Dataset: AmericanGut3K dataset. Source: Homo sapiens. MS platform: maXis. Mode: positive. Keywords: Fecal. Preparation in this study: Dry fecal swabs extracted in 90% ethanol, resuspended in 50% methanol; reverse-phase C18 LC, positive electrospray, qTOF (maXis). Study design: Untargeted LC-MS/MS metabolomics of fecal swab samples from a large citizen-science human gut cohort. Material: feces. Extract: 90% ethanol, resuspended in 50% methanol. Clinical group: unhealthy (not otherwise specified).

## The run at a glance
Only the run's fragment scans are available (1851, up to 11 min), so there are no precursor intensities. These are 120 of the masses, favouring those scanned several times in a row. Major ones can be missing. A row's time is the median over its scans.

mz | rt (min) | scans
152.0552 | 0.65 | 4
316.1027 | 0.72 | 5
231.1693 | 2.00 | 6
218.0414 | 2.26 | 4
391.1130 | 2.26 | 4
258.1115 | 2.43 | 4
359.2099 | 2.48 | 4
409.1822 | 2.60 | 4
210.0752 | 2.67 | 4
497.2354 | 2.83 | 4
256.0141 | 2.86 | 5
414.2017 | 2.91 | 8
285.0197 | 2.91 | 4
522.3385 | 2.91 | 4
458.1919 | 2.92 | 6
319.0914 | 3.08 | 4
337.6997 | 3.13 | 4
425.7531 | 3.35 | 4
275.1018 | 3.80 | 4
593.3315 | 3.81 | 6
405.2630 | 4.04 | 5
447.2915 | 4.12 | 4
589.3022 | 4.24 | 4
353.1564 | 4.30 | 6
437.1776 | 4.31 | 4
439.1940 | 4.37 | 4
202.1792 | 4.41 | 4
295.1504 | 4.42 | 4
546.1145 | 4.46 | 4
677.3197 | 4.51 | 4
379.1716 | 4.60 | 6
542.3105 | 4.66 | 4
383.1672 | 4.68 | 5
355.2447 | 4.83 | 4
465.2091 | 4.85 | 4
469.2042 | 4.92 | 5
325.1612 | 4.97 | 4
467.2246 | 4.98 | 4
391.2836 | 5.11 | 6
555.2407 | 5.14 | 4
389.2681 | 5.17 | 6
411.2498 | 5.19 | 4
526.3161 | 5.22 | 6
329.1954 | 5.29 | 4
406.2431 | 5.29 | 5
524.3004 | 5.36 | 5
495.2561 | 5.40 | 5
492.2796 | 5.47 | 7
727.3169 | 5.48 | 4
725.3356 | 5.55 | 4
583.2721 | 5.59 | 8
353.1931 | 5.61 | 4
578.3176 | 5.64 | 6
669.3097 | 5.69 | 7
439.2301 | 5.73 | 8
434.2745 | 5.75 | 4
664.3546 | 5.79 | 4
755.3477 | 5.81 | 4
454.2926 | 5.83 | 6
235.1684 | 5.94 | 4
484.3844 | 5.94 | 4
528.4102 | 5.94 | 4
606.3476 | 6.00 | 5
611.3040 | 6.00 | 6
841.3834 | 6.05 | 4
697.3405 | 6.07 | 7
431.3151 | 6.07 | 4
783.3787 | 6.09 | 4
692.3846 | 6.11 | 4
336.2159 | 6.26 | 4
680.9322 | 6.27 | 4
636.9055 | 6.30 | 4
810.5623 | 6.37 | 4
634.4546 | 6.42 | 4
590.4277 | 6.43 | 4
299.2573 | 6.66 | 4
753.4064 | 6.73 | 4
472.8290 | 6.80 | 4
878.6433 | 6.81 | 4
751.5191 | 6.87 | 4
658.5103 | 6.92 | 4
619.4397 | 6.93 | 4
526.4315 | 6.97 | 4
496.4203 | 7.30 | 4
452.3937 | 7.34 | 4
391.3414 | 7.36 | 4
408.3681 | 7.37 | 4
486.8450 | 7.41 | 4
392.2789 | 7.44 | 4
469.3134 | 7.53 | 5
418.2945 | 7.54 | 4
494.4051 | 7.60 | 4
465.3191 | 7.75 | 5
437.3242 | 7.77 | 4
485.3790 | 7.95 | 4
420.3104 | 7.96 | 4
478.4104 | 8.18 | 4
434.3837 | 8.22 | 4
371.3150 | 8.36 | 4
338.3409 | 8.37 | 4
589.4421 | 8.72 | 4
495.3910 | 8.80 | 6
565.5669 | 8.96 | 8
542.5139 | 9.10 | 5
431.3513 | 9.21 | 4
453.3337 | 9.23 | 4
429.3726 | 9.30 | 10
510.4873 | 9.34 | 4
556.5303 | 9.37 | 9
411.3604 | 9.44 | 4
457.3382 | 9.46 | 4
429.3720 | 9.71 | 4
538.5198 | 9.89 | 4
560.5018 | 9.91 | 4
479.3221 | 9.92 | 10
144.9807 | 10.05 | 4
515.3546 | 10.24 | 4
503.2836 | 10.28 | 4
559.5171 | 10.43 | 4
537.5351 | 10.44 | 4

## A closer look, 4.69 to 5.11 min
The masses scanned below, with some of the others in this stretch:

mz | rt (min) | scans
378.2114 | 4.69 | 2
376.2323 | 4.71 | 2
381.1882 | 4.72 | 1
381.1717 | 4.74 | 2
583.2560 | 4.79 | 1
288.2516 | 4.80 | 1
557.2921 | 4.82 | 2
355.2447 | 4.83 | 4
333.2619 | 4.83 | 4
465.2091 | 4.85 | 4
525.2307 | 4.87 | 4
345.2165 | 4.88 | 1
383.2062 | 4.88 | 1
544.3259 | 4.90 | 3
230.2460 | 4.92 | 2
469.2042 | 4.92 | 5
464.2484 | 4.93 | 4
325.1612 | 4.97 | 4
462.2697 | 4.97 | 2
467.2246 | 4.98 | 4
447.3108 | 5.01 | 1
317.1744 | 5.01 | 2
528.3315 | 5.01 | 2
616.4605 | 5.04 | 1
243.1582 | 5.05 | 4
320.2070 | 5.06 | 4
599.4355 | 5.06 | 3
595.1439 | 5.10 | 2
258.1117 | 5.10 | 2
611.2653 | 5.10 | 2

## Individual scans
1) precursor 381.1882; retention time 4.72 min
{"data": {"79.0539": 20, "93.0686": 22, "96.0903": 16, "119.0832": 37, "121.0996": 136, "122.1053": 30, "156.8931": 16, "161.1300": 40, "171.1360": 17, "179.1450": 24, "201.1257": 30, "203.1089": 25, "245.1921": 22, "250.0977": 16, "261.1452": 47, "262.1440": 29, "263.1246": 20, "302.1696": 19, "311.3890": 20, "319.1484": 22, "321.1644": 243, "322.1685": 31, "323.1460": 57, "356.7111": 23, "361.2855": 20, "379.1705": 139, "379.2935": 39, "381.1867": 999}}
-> Ion formula probably C18H30NaO7+. Estimated probability 0.84.
Fragment ions:
  79.0539: C6H7+
  93.0686: C7H9+
  121.0996: C9H13+
  171.1360: C10H19O2+
  201.1257: C14H17O+
  261.1452: C14H22NaO3+
  263.1246: C13H20NaO4+
  319.1484: C16H24NaO5+
  321.1644: C16H26NaO5+
  381.1867: C18H30NaO7+ (precursor)

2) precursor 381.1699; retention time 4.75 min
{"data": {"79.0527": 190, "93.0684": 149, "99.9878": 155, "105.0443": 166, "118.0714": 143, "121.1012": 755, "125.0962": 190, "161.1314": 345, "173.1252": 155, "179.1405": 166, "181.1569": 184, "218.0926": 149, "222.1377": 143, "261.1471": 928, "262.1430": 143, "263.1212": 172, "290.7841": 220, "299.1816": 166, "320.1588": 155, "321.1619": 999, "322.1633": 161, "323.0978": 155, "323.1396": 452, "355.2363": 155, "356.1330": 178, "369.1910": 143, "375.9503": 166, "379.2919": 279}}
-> Ion formula probably C23H25O5+. This scan alone may not settle the call.

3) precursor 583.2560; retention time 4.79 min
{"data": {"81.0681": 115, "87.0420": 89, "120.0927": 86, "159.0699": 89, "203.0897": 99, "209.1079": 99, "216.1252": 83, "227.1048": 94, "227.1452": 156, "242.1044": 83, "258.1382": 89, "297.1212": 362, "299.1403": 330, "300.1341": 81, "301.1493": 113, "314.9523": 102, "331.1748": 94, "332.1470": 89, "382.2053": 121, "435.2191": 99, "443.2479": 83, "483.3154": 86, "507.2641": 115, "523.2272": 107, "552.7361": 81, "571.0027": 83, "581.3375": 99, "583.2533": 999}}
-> Ion formula probably C33H35N4O6+. Estimated probability 0.69.
Fragment ions:
  120.0927: C9H12+•
  203.0897: C9H15O5+
  216.1252: C13H16N2O+•
  227.1048: C15H15O2+
  242.1044: C14H14N2O2+•
  258.1382: C20H18+•
  297.1212: C17H17N2O3+
  299.1403: C22H19O+
  301.1493: C12H21N4O5+
  331.1748: C17H23N4O3+
  332.1470: C18H22NO5+
  443.2479: C32H31N2+
  583.2533: C33H35N4O6+ (precursor)

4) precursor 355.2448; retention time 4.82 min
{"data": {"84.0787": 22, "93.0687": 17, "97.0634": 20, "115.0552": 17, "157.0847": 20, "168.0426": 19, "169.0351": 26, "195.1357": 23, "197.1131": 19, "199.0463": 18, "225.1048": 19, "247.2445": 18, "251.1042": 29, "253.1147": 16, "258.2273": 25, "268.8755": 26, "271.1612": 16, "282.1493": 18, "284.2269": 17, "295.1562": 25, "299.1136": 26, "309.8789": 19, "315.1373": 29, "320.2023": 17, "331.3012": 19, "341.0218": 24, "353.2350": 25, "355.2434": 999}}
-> The ion is C18H36NaO5+. Another ion of the same compound would help confirm this.

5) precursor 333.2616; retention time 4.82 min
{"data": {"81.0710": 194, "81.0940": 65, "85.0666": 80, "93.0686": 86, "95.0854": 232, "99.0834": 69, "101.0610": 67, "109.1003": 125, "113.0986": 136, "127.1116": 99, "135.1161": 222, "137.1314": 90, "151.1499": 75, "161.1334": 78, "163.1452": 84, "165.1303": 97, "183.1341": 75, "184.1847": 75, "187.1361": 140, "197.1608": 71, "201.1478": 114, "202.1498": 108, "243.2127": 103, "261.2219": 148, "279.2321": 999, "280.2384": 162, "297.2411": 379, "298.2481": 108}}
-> C18H37O5+; most likely C18H36O5 as [M+H]+. No structure assigned. Estimated probability 0.94.
Fragment ions:
  93.0686: C7H9+
  95.0854: C7H11+
  109.1003: C8H13+
  127.1116: C8H15O+
  135.1161: C10H15+
  137.1314: C10H17+
  201.1478: C11H21O3+
  279.2321: C18H31O2+
  297.2411: C18H33O3+
Candidates for C18H36O5 [M+H]+, with the chance of each:
  10,11,12-trihydroxyoctadecanoic acid, CCCCCCC(O)C(O)C(O)CCCCCCCCC(=O)O (9%)
  9,11,12-trihydroxyoctadecanoic acid, CCCCCCC(O)C(O)CC(O)CCCCCCCC(=O)O (4%)
  9,10,12-trihydroxyoctadecanoic acid, CCCCCCC(O)CC(O)C(O)CCCCCCCC(=O)O (4%)
  Isophloionolic acid, O=C(O)CCCCCCCC(O)C(O)CCCCCCCCO (3%)
  none of these (80%)

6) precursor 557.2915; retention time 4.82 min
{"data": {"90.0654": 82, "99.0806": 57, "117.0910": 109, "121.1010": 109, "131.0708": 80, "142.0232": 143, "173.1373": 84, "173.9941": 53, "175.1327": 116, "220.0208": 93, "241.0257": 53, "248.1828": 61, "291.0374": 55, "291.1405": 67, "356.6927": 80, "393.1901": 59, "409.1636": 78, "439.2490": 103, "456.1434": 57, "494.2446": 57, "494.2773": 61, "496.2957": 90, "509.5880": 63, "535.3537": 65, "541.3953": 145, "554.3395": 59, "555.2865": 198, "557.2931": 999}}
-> Fragments with one fitting formula: 121.1010 C9H13+, 117.0910 C6H13O2+, 99.0806 C6H11O+.

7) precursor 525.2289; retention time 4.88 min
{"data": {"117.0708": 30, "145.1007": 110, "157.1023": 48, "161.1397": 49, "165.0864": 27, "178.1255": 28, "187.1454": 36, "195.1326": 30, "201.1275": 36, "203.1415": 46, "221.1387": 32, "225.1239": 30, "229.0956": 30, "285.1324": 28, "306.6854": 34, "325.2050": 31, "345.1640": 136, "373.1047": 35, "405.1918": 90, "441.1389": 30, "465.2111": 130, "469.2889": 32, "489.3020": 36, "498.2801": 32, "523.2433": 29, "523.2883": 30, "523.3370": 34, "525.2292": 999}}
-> Ion formula probably C24H38NaO11+. This scan alone may not settle the call.

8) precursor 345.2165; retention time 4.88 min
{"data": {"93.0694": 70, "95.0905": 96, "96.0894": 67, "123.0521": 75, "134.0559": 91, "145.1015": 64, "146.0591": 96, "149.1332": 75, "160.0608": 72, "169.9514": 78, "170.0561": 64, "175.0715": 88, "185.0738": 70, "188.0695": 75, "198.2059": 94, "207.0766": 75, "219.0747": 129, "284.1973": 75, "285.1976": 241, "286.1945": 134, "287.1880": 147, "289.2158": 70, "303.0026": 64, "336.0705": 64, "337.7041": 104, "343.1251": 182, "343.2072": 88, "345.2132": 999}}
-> Ion formula probably C20H29N2O3+. This scan alone may not settle the call.

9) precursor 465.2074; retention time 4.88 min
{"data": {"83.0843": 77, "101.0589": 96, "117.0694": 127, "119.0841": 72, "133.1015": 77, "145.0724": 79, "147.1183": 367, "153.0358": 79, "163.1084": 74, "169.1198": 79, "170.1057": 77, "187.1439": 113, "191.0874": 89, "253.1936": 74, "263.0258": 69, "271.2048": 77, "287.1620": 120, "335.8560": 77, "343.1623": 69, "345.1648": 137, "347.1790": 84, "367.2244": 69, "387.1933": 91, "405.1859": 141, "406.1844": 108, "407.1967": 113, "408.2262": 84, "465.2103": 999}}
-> Ion formula probably C22H34NaO9+. This scan alone may not settle the call. Estimated probability 0.74.
Fragment ions:
  83.0843: C6H11+
  101.0589: C5H9O2+
  117.0694: C9H9+
  119.0841: C9H11+
  133.1015: C10H13+
  163.1084: C9H16NaO+
  169.1198: C8H18NaO2+
  253.1936: C19H25+
  271.2048: C19H27O+
  345.1648: C18H26NaO5+
  347.1790: C18H28NaO5+
  405.1859: C20H30NaO7+
  465.2103: C22H34NaO9+ (precursor)

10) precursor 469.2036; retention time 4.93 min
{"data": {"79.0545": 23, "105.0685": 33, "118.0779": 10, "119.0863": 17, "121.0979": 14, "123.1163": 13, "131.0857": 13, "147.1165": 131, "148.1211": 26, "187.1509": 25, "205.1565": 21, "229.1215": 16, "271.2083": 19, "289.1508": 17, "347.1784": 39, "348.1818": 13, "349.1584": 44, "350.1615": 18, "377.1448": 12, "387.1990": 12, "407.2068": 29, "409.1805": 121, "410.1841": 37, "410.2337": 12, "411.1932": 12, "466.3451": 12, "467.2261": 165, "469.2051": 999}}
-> Ion formula probably C21H34NaO10+. This scan alone may not settle the call.

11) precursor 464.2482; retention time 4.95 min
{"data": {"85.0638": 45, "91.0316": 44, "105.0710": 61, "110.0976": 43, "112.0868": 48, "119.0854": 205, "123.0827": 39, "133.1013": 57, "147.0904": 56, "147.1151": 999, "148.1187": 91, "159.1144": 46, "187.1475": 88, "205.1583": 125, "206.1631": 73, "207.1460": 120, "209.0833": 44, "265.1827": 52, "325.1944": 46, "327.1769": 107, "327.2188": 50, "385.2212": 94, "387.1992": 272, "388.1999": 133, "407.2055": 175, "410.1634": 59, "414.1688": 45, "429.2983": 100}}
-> Ion formula probably C21H38NO10+. Estimated probability 0.66.
Fragment ions:
  85.0638: C5H9O+
  119.0854: C9H11+
  133.1013: C10H13+
  147.1151: C11H15+
  187.1475: C14H19+
  205.1583: C14H21O+
  327.1769: C17H27O6+
  385.2212: C20H33O7+
  387.1992: C19H31O8+

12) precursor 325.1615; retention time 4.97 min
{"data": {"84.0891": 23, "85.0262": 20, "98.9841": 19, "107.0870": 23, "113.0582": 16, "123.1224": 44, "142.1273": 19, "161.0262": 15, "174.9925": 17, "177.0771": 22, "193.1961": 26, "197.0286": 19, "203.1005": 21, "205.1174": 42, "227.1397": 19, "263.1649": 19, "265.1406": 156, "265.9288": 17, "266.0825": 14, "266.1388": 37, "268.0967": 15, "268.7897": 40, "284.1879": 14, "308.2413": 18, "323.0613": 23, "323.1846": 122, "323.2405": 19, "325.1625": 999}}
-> Ion formula probably C15H26NaO6+.

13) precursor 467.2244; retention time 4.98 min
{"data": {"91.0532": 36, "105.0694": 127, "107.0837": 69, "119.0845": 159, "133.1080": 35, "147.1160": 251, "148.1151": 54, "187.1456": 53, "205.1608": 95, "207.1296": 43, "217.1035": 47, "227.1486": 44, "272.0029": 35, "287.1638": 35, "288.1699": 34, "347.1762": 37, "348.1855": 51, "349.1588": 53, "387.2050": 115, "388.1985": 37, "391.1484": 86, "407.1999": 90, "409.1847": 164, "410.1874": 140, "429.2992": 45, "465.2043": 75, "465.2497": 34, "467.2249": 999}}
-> Ion formula probably C22H36NaO9+. This scan alone may not settle the call.

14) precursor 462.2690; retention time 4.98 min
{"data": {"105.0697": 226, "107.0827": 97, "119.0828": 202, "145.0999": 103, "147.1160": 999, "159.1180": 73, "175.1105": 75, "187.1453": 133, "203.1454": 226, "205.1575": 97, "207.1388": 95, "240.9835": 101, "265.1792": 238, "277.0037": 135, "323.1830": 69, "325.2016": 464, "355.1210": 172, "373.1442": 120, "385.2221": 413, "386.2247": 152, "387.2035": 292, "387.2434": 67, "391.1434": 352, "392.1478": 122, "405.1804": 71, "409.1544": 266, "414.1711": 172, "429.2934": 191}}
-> Ion formula probably C22H40NO9+. This scan alone may not settle the call.

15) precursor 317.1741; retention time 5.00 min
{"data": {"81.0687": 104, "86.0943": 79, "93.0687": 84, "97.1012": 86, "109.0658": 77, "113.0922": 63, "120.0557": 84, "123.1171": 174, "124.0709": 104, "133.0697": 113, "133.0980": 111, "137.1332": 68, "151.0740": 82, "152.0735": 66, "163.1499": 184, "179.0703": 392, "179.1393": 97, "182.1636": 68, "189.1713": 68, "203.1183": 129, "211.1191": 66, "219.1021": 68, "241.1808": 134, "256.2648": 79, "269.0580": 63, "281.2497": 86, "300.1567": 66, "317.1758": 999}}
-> Fragments with one fitting formula: 123.1171 C9H15+, 97.1012 C7H13+, 93.0687 C7H9+, 81.0687 C6H9+.

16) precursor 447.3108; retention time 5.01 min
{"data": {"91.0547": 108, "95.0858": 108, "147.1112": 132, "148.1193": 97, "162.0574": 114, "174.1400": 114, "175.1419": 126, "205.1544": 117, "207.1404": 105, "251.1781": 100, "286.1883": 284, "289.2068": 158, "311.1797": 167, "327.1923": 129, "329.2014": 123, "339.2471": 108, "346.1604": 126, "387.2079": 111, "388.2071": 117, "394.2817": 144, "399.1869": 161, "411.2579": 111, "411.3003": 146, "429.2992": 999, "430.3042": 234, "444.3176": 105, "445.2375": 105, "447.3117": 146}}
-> Ion formula probably C27H43O5+. Some main peaks are unassigned, so the spectrum may be mixed.

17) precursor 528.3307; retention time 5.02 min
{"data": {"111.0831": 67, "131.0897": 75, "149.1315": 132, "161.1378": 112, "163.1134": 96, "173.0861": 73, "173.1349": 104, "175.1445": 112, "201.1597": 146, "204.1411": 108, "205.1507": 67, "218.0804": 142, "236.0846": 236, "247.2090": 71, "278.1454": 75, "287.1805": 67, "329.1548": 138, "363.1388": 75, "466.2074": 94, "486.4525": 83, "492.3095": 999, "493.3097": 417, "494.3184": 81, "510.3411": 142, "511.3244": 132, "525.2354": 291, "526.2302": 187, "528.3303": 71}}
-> The ion is C31H46NO6+. This scan alone may not settle the call. Some main peaks are unassigned, so the spectrum may be mixed.

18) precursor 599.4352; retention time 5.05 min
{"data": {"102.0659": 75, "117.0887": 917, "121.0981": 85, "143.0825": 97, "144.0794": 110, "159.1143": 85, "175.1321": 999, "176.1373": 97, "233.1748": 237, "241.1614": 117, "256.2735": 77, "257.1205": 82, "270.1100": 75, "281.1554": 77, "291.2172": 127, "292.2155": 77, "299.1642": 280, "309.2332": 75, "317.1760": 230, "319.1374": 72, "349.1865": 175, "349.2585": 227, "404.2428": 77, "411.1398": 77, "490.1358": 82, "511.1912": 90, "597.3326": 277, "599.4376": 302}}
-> [M+H]+ of C30H62O11; probably PPG (10), CC(O)COC(C)COC(C)COC(C)COC(C)COC(C)COC(C)COC(C)COC(C)COC(C)CO or a near isomer.

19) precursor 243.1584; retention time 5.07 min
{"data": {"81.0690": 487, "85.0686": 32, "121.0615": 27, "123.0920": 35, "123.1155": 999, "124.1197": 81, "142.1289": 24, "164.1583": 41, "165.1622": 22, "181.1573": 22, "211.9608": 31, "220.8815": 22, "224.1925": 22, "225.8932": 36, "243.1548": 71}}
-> C13H23O4+; most likely C13H22O4 as [M+H]+. No structure assigned. This scan alone may not settle the call. Estimated probability 0.88.
Fragment ions:
  81.0690: C6H9+
  123.1155: C9H15+

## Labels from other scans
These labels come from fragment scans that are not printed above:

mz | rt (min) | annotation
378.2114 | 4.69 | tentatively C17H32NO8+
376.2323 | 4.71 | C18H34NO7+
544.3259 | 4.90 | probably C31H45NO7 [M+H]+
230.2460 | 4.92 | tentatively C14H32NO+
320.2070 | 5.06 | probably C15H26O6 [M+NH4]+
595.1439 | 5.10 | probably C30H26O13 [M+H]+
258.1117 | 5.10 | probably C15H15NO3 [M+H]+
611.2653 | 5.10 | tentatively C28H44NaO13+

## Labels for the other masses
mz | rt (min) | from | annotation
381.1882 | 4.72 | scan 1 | tentatively C18H30NaO7+
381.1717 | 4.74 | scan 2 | tentatively C23H25O5+
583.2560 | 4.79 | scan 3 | tentatively C33H35N4O6+
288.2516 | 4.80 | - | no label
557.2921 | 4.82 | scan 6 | no label
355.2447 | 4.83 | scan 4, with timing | probably [M+Na]+ of the molecule that gives 333.2619 (C18H36O5)
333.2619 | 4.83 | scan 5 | probably C18H36O5 [M+H]+
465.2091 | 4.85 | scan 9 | tentatively C22H34NaO9+
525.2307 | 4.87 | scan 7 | tentatively C24H38NaO11+
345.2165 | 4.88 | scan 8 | tentatively C20H29N2O3+
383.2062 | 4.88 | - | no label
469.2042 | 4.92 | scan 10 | tentatively C21H34NaO10+
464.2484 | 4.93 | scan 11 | tentatively C21H38NO10+
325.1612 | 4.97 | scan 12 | tentatively C15H26NaO6+
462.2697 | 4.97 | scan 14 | tentatively C22H40NO9+
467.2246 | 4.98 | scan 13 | tentatively C22H36NaO9+
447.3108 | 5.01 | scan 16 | tentatively C27H43O5+ (the spectrum may be mixed)
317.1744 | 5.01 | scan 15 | no label
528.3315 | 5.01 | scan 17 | probably C31H46NO6+ (the spectrum may be mixed)
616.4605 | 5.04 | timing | probably [M+NH4]+ of the molecule that gives 599.4355 (likely PPG (10) or an isomer), usually a lab contaminant
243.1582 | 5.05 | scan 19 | probably C13H22O4 [M+H]+
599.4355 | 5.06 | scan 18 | likely PPG (10) or an isomer, C30H62O11 [M+H]+, usually a lab contaminant

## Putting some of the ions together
- At 4.83 min, 2 masses probably come from one molecule, C18H36O5: 333.2619 [M+H]+ and 355.2447 [M+Na]+.
- At 5.06 min, 2 masses probably come from one molecule, likely PPG (10) or an isomer (C30H62O11), usually a lab contaminant: 599.4355 [M+H]+ and 616.4605 [M+NH4]+.